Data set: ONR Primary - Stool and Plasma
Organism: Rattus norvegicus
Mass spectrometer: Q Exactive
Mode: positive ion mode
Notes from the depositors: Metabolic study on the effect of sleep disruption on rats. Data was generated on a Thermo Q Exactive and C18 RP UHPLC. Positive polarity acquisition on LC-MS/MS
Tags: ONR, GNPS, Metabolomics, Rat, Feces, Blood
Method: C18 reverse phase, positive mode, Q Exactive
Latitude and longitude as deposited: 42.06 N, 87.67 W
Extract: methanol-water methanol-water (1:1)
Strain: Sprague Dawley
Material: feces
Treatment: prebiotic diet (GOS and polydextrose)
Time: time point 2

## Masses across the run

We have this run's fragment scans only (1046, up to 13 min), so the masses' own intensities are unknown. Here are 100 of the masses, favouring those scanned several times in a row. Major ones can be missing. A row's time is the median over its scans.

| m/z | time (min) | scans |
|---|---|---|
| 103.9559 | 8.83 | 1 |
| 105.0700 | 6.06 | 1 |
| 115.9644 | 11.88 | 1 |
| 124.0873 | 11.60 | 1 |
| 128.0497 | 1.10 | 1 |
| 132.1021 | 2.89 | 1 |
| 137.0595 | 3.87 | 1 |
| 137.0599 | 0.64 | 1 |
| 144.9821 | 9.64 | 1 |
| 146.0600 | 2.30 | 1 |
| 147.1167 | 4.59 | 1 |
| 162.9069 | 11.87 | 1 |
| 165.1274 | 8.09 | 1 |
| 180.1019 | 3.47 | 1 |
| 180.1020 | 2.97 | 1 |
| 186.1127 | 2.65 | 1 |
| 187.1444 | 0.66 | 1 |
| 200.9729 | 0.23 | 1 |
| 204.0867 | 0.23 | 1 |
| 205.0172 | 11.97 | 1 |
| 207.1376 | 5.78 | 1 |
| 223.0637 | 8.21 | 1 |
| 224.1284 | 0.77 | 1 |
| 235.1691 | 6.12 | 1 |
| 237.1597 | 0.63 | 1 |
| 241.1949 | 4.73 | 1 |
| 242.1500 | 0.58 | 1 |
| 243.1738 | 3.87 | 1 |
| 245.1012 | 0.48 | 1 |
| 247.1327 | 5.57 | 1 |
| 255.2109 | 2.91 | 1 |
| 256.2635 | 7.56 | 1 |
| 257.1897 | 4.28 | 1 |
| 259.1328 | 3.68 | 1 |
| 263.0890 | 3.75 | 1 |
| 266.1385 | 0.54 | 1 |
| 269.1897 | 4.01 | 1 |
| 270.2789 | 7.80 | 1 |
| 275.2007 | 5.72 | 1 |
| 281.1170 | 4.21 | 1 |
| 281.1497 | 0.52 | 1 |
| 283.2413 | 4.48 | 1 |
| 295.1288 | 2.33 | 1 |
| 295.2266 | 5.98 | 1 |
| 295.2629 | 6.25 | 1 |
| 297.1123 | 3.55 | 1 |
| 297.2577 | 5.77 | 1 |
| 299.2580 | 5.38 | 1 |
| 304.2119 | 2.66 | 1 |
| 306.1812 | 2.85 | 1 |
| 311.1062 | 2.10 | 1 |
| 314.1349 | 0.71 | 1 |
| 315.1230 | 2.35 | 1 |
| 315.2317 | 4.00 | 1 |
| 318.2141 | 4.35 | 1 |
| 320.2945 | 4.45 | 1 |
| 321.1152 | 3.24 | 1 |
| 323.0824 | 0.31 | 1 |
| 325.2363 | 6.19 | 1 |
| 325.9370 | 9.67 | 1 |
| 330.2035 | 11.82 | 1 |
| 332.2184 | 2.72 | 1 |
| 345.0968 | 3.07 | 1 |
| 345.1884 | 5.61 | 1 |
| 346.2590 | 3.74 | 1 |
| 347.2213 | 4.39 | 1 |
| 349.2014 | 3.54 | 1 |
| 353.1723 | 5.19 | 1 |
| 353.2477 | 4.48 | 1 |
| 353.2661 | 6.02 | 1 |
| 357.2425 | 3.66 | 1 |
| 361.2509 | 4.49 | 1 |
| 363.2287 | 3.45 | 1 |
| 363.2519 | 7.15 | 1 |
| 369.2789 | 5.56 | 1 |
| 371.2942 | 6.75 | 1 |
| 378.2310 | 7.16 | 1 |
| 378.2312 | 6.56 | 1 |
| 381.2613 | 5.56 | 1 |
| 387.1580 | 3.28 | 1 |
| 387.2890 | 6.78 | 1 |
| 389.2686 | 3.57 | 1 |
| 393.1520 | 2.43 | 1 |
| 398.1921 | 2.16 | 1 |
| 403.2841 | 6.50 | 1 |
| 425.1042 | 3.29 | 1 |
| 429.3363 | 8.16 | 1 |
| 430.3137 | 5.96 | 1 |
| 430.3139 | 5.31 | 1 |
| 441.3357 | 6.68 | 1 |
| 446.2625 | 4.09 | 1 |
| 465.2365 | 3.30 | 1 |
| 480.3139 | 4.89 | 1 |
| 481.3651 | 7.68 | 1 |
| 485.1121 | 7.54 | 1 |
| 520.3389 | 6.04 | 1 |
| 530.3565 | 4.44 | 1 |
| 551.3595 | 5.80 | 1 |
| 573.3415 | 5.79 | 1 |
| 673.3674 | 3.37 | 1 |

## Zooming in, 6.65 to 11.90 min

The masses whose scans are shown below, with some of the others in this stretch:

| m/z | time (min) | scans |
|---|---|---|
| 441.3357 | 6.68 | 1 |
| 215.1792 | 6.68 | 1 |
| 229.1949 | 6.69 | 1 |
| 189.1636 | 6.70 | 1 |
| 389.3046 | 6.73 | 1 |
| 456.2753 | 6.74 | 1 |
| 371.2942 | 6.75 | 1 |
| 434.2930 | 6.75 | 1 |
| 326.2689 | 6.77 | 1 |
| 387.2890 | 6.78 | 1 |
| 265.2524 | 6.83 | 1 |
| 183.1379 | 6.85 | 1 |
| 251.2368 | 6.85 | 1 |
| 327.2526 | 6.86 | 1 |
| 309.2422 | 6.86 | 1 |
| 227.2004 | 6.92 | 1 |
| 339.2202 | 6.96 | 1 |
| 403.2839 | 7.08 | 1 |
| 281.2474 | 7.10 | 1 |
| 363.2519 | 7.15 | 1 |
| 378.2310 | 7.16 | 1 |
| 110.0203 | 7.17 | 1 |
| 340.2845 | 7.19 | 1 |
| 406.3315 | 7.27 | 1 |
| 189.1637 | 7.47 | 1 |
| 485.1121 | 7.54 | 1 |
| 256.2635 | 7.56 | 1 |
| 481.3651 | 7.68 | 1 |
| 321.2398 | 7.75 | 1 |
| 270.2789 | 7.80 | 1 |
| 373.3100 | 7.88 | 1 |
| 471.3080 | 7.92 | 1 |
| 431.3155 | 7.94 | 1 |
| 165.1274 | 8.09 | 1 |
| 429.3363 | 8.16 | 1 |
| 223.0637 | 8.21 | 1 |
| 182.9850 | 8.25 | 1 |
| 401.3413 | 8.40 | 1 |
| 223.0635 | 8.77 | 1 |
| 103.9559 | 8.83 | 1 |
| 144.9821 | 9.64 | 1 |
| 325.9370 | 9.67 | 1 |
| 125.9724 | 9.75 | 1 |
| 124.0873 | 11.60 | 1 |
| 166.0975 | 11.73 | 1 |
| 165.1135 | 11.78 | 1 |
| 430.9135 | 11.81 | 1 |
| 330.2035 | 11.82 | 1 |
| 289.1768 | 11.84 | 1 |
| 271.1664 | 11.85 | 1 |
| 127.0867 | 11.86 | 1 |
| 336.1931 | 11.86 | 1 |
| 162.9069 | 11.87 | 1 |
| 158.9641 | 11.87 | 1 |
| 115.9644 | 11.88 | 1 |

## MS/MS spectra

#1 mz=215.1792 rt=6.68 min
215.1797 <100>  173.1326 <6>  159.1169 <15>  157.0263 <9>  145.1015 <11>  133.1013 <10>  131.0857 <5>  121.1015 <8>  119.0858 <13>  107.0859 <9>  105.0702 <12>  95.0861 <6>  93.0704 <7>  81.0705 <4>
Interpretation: Composition C16H23+; not identified further. (p = 1.00).
Peak assignments: 81.0705: C6H9+ (loss of C10H14); 93.0704: C7H9+ (loss of C9H14); 95.0861: C7H11+ (loss of C9H12); 105.0702: C8H9+ (loss of C8H14); 107.0859: C8H11+ (loss of C8H12); 119.0858: C9H11+ (loss of C7H12); 121.1015: C9H13+ (loss of C7H10); 131.0857: C10H11+ (loss of C6H12); 133.1013: C10H13+ (loss of C6H10); 145.1015: C11H13+ (loss of C5H10); 159.1169: C12H15+ (loss of C4H8); 173.1326: C13H17+ (loss of C3H6); 215.1797: C16H23+ precursor

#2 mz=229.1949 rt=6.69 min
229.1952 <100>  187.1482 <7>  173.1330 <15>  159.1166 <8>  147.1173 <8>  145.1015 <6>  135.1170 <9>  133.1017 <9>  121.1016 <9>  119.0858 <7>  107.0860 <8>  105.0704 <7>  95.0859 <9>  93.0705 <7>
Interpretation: Composition C17H25+; not identified further. (p = 0.99).
Peak assignments: 93.0705: C7H9+ (loss of C10H16); 95.0859: C7H11+ (loss of C10H14); 105.0704: C8H9+ (loss of C9H16); 107.0860: C8H11+ (loss of C9H14); 119.0858: C9H11+ (loss of C8H14); 121.1016: C9H13+ (loss of C8H12); 133.1017: C10H13+ (loss of C7H12); 135.1170: C10H15+ (loss of C7H10); 145.1015: C11H13+ (loss of C6H12); 147.1173: C11H15+ (loss of C6H10); 159.1166: C12H15+ (loss of C5H10); 173.1330: C13H17+ (loss of C4H8); 187.1482: C14H19+ (loss of C3H6); 229.1952: C17H25+ precursor

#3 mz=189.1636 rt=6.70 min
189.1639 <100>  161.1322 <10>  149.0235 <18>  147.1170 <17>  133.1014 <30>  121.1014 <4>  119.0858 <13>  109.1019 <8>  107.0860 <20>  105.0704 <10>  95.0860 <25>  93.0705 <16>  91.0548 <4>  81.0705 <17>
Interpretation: Composition C14H21+; not identified further. (p = 1.00).
Peak assignments: 81.0705: C6H9+ (loss of C8H12); 91.0548: C7H7+ (loss of C7H14); 93.0705: C7H9+ (loss of C7H12); 95.0860: C7H11+ (loss of C7H10); 105.0704: C8H9+ (loss of C6H12); 107.0860: C8H11+ (loss of C6H10); 109.1019: C8H13+ (loss of C6H8); 119.0858: C9H11+ (loss of C5H10); 121.1014: C9H13+ (loss of C5H8); 133.1014: C10H13+ (loss of C4H8); 147.1170: C11H15+ (loss of C3H6); 161.1322: C12H17+ (loss of C2H4); 189.1639: C14H21+ precursor

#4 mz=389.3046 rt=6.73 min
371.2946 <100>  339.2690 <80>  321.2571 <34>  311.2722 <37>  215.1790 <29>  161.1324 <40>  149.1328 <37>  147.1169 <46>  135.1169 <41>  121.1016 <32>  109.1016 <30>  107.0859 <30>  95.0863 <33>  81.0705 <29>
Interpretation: Composition C25H41O3+; not identified further. (p = 1.00). Class: Steroids and steroid derivatives.
Peak assignments: 81.0705: C6H9+; 95.0863: C7H11+; 107.0859: C8H11+; 109.1016: C8H13+; 121.1016: C9H13+; 135.1169: C10H15+; 147.1169: C11H15+; 149.1328: C11H17+; 161.1324: C12H17+; 339.2690: C24H35O+; 371.2946: C25H39O2+ (loss of H2O)

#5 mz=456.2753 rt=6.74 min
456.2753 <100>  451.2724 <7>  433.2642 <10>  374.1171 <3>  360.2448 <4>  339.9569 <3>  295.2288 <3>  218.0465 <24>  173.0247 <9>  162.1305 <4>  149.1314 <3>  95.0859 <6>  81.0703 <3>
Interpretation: Likely formula C22H43NO5S ([M+Na]+, ion C22H43NNaO5S+). This ion alone may not settle the call. (p = 0.93).
Peak assignments: 81.0703: C6H9+; 95.0859: C7H11+; 218.0465: C6H13NNaO4S+; 456.2753: C22H43NNaO5S+ precursor

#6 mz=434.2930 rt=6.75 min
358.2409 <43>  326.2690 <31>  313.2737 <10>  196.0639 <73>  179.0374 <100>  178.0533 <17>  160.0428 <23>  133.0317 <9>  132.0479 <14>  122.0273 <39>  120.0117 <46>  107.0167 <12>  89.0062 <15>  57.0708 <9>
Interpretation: Appears at about the same time as scan 5, and the two masses fit one molecule, C22H43NO5S, as [M+Na]+ there and [M+H]+ here. [M+H]+ of C22H43NO5S; a weak lead is CCCCCCCCCCCCCCCC(=O)NC(CSCC(O)CO)C(=O)O or something close to it. (p = 0.51). Class: Carboxylic acids and derivatives.
Peak assignments: 57.0708: C4H9+; 89.0062: C3H5OS+; 107.0167: C3H7O2S+; 120.0117: C3H6NO2S+; 122.0273: C3H8NO2S+; 132.0479: C5H10NOS+; 133.0317: C5H9O2S+; 160.0428: C6H10NO2S+; 178.0533: C6H12NO3S+; 179.0374: C6H11O4S+; 196.0639: C6H14NO4S+; 313.2737: C19H37O3+ (loss of C3H7NO2S); 326.2690: C19H36NO3+ (loss of C3H8O2S); 358.2409: C19H36NO3S+ (loss of C3H8O2)

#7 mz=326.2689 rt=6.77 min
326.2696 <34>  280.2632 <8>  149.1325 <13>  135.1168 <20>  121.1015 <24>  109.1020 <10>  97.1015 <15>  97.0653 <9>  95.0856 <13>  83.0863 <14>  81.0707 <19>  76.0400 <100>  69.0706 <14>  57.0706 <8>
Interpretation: Composition C19H36NO3+; not identified further. (p = 1.00).
Peak assignments: 57.0706: C4H9+; 69.0706: C5H9+; 76.0400: C2H6NO2+; 81.0707: C6H9+; 83.0863: C6H11+; 95.0856: C7H11+; 97.0653: C6H9O+; 97.1015: C7H13+; 109.1020: C8H13+; 121.1015: C9H13+; 135.1168: C10H15+ (loss of C9H21NO3); 149.1325: C11H17+ (loss of C8H19NO3); 326.2696: C19H36NO3+ precursor

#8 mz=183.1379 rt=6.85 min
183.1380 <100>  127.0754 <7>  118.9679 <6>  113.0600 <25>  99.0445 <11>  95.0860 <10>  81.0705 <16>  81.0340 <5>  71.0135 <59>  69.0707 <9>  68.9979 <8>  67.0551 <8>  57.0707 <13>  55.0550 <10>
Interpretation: Likely formula C11H18O2 ([M+H]+, ion C11H19O2+). (p = 0.95).
Candidates for C11H18O2 [M+H]+, with the chance of each: 2-hexyl-2,3-dihydropyran-4-one, CCCCCCC1CC(=O)C=CO1 0.18; 4-hexyl-3-hydroxycyclopent-2-en-1-one, CCCCCCC1CC(=O)C=C1O 0.04; 3-methyl-2-pentyl-2,3-dihydropyran-4-one, CCCCCC1OC=CC(=O)C1C 0.04; 2-methyl-2-pentyl-3H-pyran-4-one, CCCCCC1(C)CC(=O)C=CO1 0.04; other 0.70
Peak assignments: 55.0550: C4H7+ (loss of C7H12O2); 57.0707: C4H9+ (loss of C7H10O2); 67.0551: C5H7+ (loss of C6H12O2); 68.9979: C3HO2+ (loss of C8H18); 69.0707: C5H9+ (loss of C6H10O2); 71.0135: C3H3O2+ (loss of C8H16); 81.0340: C5H5O+ (loss of C6H14O); 81.0705: C6H9+ (loss of C5H10O2); 95.0860: C7H11+ (loss of C4H8O2); 99.0445: C5H7O2+ (loss of C6H12); 113.0600: C6H9O2+ (loss of C5H10); 127.0754: C7H11O2+ (loss of C4H8); 183.1380: C11H19O2+ precursor

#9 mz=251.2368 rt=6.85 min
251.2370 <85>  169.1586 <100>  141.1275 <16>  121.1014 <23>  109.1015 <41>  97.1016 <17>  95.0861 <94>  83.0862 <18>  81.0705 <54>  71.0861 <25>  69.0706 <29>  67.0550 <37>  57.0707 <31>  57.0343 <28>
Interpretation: Composition C17H31O+; not identified further. (p = 1.00).
Peak assignments: 57.0343: C3H5O+ (loss of C14H26); 57.0707: C4H9+ (loss of C13H22O); 67.0550: C5H7+ (loss of C12H24O); 69.0706: C5H9+ (loss of C12H22O); 71.0861: C5H11+ (loss of C12H20O); 81.0705: C6H9+ (loss of C11H22O); 83.0862: C6H11+ (loss of C11H20O); 95.0861: C7H11+ (loss of C10H20O); 97.1016: C7H13+ (loss of C10H18O); 109.1015: C8H13+ (loss of C9H18O); 121.1014: C9H13+ (loss of C8H18O); 141.1275: C9H17O+ (loss of C8H14); 169.1586: C11H21O+ (loss of C6H10); 251.2370: C17H31O+ precursor

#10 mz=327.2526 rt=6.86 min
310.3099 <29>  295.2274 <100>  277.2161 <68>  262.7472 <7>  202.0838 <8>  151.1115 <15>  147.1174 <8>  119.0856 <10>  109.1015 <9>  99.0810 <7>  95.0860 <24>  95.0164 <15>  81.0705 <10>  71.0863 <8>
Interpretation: Likely formula C19H34O4 ([M+H]+, ion C19H35O4+). (p = 0.95). Class: Fatty Acyls.
Candidates for C19H34O4 [M+H]+, with the chance of each: methyl 10,13-dioxooctadecanoate, CCCCCC(=O)CCC(=O)CCCCCCCCC(=O)OC 0.05; dimethyl heptadec-8-enedioate, COC(=O)CCCCCCC=CCCCCCCCC(=O)OC 0.04; methyl 9,12-dioxooctadecanoate, CCCCCCC(=O)CCC(=O)CCCCCCCC(=O)OC 0.03; other 0.88
Peak assignments: 71.0863: C5H11+; 81.0705: C6H9+; 95.0860: C7H11+; 99.0810: C6H11O+; 109.1015: C8H13+; 119.0856: C9H11+; 147.1174: C11H15+; 151.1115: C10H15O+ (loss of C9H20O3); 277.2161: C18H29O2+; 295.2274: C18H31O3+ (loss of CH4O)

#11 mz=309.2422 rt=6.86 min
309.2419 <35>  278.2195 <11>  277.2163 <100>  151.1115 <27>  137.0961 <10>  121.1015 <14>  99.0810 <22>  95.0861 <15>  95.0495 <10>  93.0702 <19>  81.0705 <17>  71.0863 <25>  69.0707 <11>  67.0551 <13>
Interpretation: Comes out with scan 10, and the two masses fit one molecule, C19H34O4, as [M+H]+ there and [M+H-H2O]+ here. The ion is then C19H33O3+.
Peak assignments: 67.0551: C5H7+; 69.0707: C5H9+; 71.0863: C5H11+; 81.0705: C6H9+; 93.0702: C7H9+; 95.0495: C6H7O+; 95.0861: C7H11+; 99.0810: C6H11O+; 121.1015: C9H13+ (loss of C10H20O3); 137.0961: C9H13O+ (loss of C10H20O2); 151.1115: C10H15O+ (loss of C9H18O2); 277.2163: C18H29O2+ (loss of CH4O); 309.2419: C19H33O3+ precursor

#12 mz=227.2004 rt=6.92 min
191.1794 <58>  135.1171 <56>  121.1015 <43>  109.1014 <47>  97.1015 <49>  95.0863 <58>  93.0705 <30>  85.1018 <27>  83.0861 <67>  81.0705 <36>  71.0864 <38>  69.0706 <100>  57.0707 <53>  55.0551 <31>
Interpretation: Composition C14H27O2+; not identified further. (p = 1.00).
Peak assignments: 55.0551: C4H7+ (loss of C10H20O2); 57.0707: C4H9+ (loss of C10H18O2); 69.0706: C5H9+ (loss of C9H18O2); 71.0864: C5H11+ (loss of C9H16O2); 81.0705: C6H9+ (loss of C8H18O2); 83.0861: C6H11+ (loss of C8H16O2); 85.1018: C6H13+ (loss of C8H14O2); 93.0705: C7H9+; 95.0863: C7H11+ (loss of C7H16O2); 97.1015: C7H13+ (loss of C7H14O2); 109.1014: C8H13+ (loss of C6H14O2); 121.1015: C9H13+; 191.1794: C14H23+ (loss of 2 H2O)

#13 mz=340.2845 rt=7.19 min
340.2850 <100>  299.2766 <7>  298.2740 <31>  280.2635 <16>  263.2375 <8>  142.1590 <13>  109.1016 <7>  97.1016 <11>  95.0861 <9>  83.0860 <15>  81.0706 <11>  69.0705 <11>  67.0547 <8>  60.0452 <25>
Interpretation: Composition C20H38NO3+; not identified further. (p = 1.00).
Peak assignments: 60.0452: C2H6NO+; 67.0547: C5H7+; 69.0705: C5H9+; 81.0706: C6H9+; 83.0860: C6H11+; 95.0861: C7H11+; 97.1016: C7H13+; 109.1016: C8H13+; 142.1590: C9H20N+ (loss of C11H18O3); 263.2375: C18H31O+ (loss of C2H7NO2); 280.2635: C18H34NO+ (loss of C2H4O2); 298.2740: C18H36NO2+ (loss of C2H2O); 340.2850: C20H38NO3+ precursor

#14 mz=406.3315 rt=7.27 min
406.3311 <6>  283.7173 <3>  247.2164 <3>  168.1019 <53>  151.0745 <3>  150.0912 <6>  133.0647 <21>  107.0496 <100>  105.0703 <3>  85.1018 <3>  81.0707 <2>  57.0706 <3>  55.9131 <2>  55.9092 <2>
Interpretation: Likely formula C25H43NO3 ([M+H]+, ion C25H44NO3+). (p = 0.99).
Candidates for C25H43NO3 [M+H]+, with the chance of each: CCCCCCCCCCCCCCCC(=O)NC(CO)Cc1ccc(O)cc1 (in silico) 0.17; other 0.83
Peak assignments: 107.0496: C7H7O+; 133.0647: C9H9O+; 150.0912: C9H12NO+; 168.1019: C9H14NO2+; 406.3311: C25H44NO3+ precursor

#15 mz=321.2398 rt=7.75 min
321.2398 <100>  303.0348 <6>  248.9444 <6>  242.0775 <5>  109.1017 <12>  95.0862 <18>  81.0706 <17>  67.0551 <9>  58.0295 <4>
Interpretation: Composition C18H34NaO3+; not identified further. This ion alone may not settle the call. (p = 0.90).
Peak assignments: 67.0551: C5H7+; 81.0706: C6H9+; 95.0862: C7H11+; 109.1017: C8H13+; 321.2398: C18H34NaO3+ precursor

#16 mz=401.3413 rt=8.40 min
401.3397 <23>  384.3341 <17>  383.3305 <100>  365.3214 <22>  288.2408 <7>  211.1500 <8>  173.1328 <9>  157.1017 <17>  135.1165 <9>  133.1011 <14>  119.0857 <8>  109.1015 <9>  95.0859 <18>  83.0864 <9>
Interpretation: Composition C27H45O2+; not identified further.

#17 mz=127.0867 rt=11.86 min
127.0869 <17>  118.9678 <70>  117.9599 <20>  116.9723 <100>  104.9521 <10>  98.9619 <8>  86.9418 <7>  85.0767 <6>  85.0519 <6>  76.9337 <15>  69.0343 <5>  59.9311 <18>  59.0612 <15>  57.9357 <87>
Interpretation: Likely formula C6H10N2O ([M+H]+, ion C6H11N2O+). Much of the strong signal is not assigned to this ion.

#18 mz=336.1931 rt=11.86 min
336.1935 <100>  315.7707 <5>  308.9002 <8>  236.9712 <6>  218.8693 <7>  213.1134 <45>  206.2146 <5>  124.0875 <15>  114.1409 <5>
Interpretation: Likely formula C18H21N7 ([M+H]+, ion C18H22N7+). (p = 0.76).
Peak assignments: 124.0875: C6H10N3+; 213.1134: C12H13N4+ (loss of C6H9N3); 336.1935: C18H22N7+ precursor

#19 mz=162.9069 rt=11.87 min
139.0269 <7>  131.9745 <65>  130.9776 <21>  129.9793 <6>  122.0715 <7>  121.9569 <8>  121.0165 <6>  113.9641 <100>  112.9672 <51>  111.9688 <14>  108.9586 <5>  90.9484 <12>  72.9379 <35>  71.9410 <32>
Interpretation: Reads as inorganic or metal-containing ion. (p = 0.80)

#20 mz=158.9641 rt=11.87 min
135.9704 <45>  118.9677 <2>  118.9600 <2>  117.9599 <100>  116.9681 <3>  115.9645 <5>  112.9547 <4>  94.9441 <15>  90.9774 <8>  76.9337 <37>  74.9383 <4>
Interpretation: Reads as salt cluster ion. (p = 0.80)

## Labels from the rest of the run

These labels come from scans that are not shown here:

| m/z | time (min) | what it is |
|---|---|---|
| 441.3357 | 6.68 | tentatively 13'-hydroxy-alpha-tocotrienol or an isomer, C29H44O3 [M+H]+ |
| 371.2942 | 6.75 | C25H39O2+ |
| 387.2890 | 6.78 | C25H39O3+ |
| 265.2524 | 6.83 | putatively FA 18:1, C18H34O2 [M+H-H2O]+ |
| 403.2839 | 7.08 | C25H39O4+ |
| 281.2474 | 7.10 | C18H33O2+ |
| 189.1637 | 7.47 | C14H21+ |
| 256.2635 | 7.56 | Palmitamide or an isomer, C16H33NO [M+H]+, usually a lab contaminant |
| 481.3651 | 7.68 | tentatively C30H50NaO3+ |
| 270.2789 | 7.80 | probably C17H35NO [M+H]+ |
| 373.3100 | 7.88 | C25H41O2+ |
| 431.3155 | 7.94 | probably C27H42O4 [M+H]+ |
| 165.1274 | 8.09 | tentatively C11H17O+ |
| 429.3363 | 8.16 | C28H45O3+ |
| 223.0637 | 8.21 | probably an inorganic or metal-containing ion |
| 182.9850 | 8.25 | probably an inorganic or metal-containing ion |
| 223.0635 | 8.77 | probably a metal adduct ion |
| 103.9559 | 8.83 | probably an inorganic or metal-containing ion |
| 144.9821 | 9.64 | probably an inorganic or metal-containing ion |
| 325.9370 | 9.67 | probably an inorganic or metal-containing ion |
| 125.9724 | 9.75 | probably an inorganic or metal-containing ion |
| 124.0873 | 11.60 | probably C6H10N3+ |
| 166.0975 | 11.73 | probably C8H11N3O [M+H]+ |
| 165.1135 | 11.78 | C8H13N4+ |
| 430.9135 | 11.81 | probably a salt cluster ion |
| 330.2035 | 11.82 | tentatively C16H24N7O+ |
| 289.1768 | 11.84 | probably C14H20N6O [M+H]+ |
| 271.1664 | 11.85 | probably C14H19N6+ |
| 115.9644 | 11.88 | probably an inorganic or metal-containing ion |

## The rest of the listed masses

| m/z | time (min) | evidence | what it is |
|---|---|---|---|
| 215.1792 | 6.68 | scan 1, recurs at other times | C16H23+ (perhaps background, or a peak's tail) |
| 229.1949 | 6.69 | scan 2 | C17H25+ |
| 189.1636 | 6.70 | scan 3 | C14H21+ |
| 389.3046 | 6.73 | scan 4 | C25H41O3+ |
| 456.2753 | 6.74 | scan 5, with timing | probably [M+Na]+ of the molecule that gives 434.2930 (tentatively CCCCCCCCCCCCCCCC(=O)NC(CSCC(O)CO)C(=O)O or an isomer) |
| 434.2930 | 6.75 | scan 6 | tentatively CCCCCCCCCCCCCCCC(=O)NC(CSCC(O)CO)C(=O)O or an isomer, C22H43NO5S [M+H]+ |
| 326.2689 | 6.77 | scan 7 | C19H36NO3+ |
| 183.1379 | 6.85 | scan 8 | probably C11H18O2 [M+H]+ |
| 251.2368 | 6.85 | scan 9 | C17H31O+ |
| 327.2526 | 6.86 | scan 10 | probably C19H34O4 [M+H]+ |
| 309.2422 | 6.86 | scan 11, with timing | probably [M+H-H2O]+ of the molecule that gives 327.2526 (C19H34O4) |
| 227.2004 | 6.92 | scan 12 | C14H27O2+ |
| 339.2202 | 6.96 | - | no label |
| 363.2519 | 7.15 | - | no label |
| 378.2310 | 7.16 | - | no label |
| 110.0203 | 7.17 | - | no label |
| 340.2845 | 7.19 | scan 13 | C20H38NO3+ |
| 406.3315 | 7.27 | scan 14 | probably C25H43NO3 [M+H]+ |
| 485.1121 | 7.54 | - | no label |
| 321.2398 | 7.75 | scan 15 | probably C18H34NaO3+ |
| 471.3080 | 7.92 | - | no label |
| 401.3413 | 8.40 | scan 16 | probably C27H45O2+ |
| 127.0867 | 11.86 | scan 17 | probably C6H10N2O [M+H]+ (the spectrum may be mixed) |
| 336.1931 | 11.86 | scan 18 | probably C18H21N7 [M+H]+ |
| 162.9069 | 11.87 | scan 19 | probably an inorganic or metal-containing ion |
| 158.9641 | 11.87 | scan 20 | probably a salt cluster ion |

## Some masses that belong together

- At 6.75 min, 2 masses probably come from one molecule, tentatively CCCCCCCCCCCCCCCC(=O)NC(CSCC(O)CO)C(=O)O or an isomer (C22H43NO5S): 434.2930 [M+H]+ and 456.2753 [M+Na]+.
- At 6.86 min, 2 masses probably come from one molecule, C19H34O4: 327.2526 [M+H]+ and 309.2422 [M+H-H2O]+.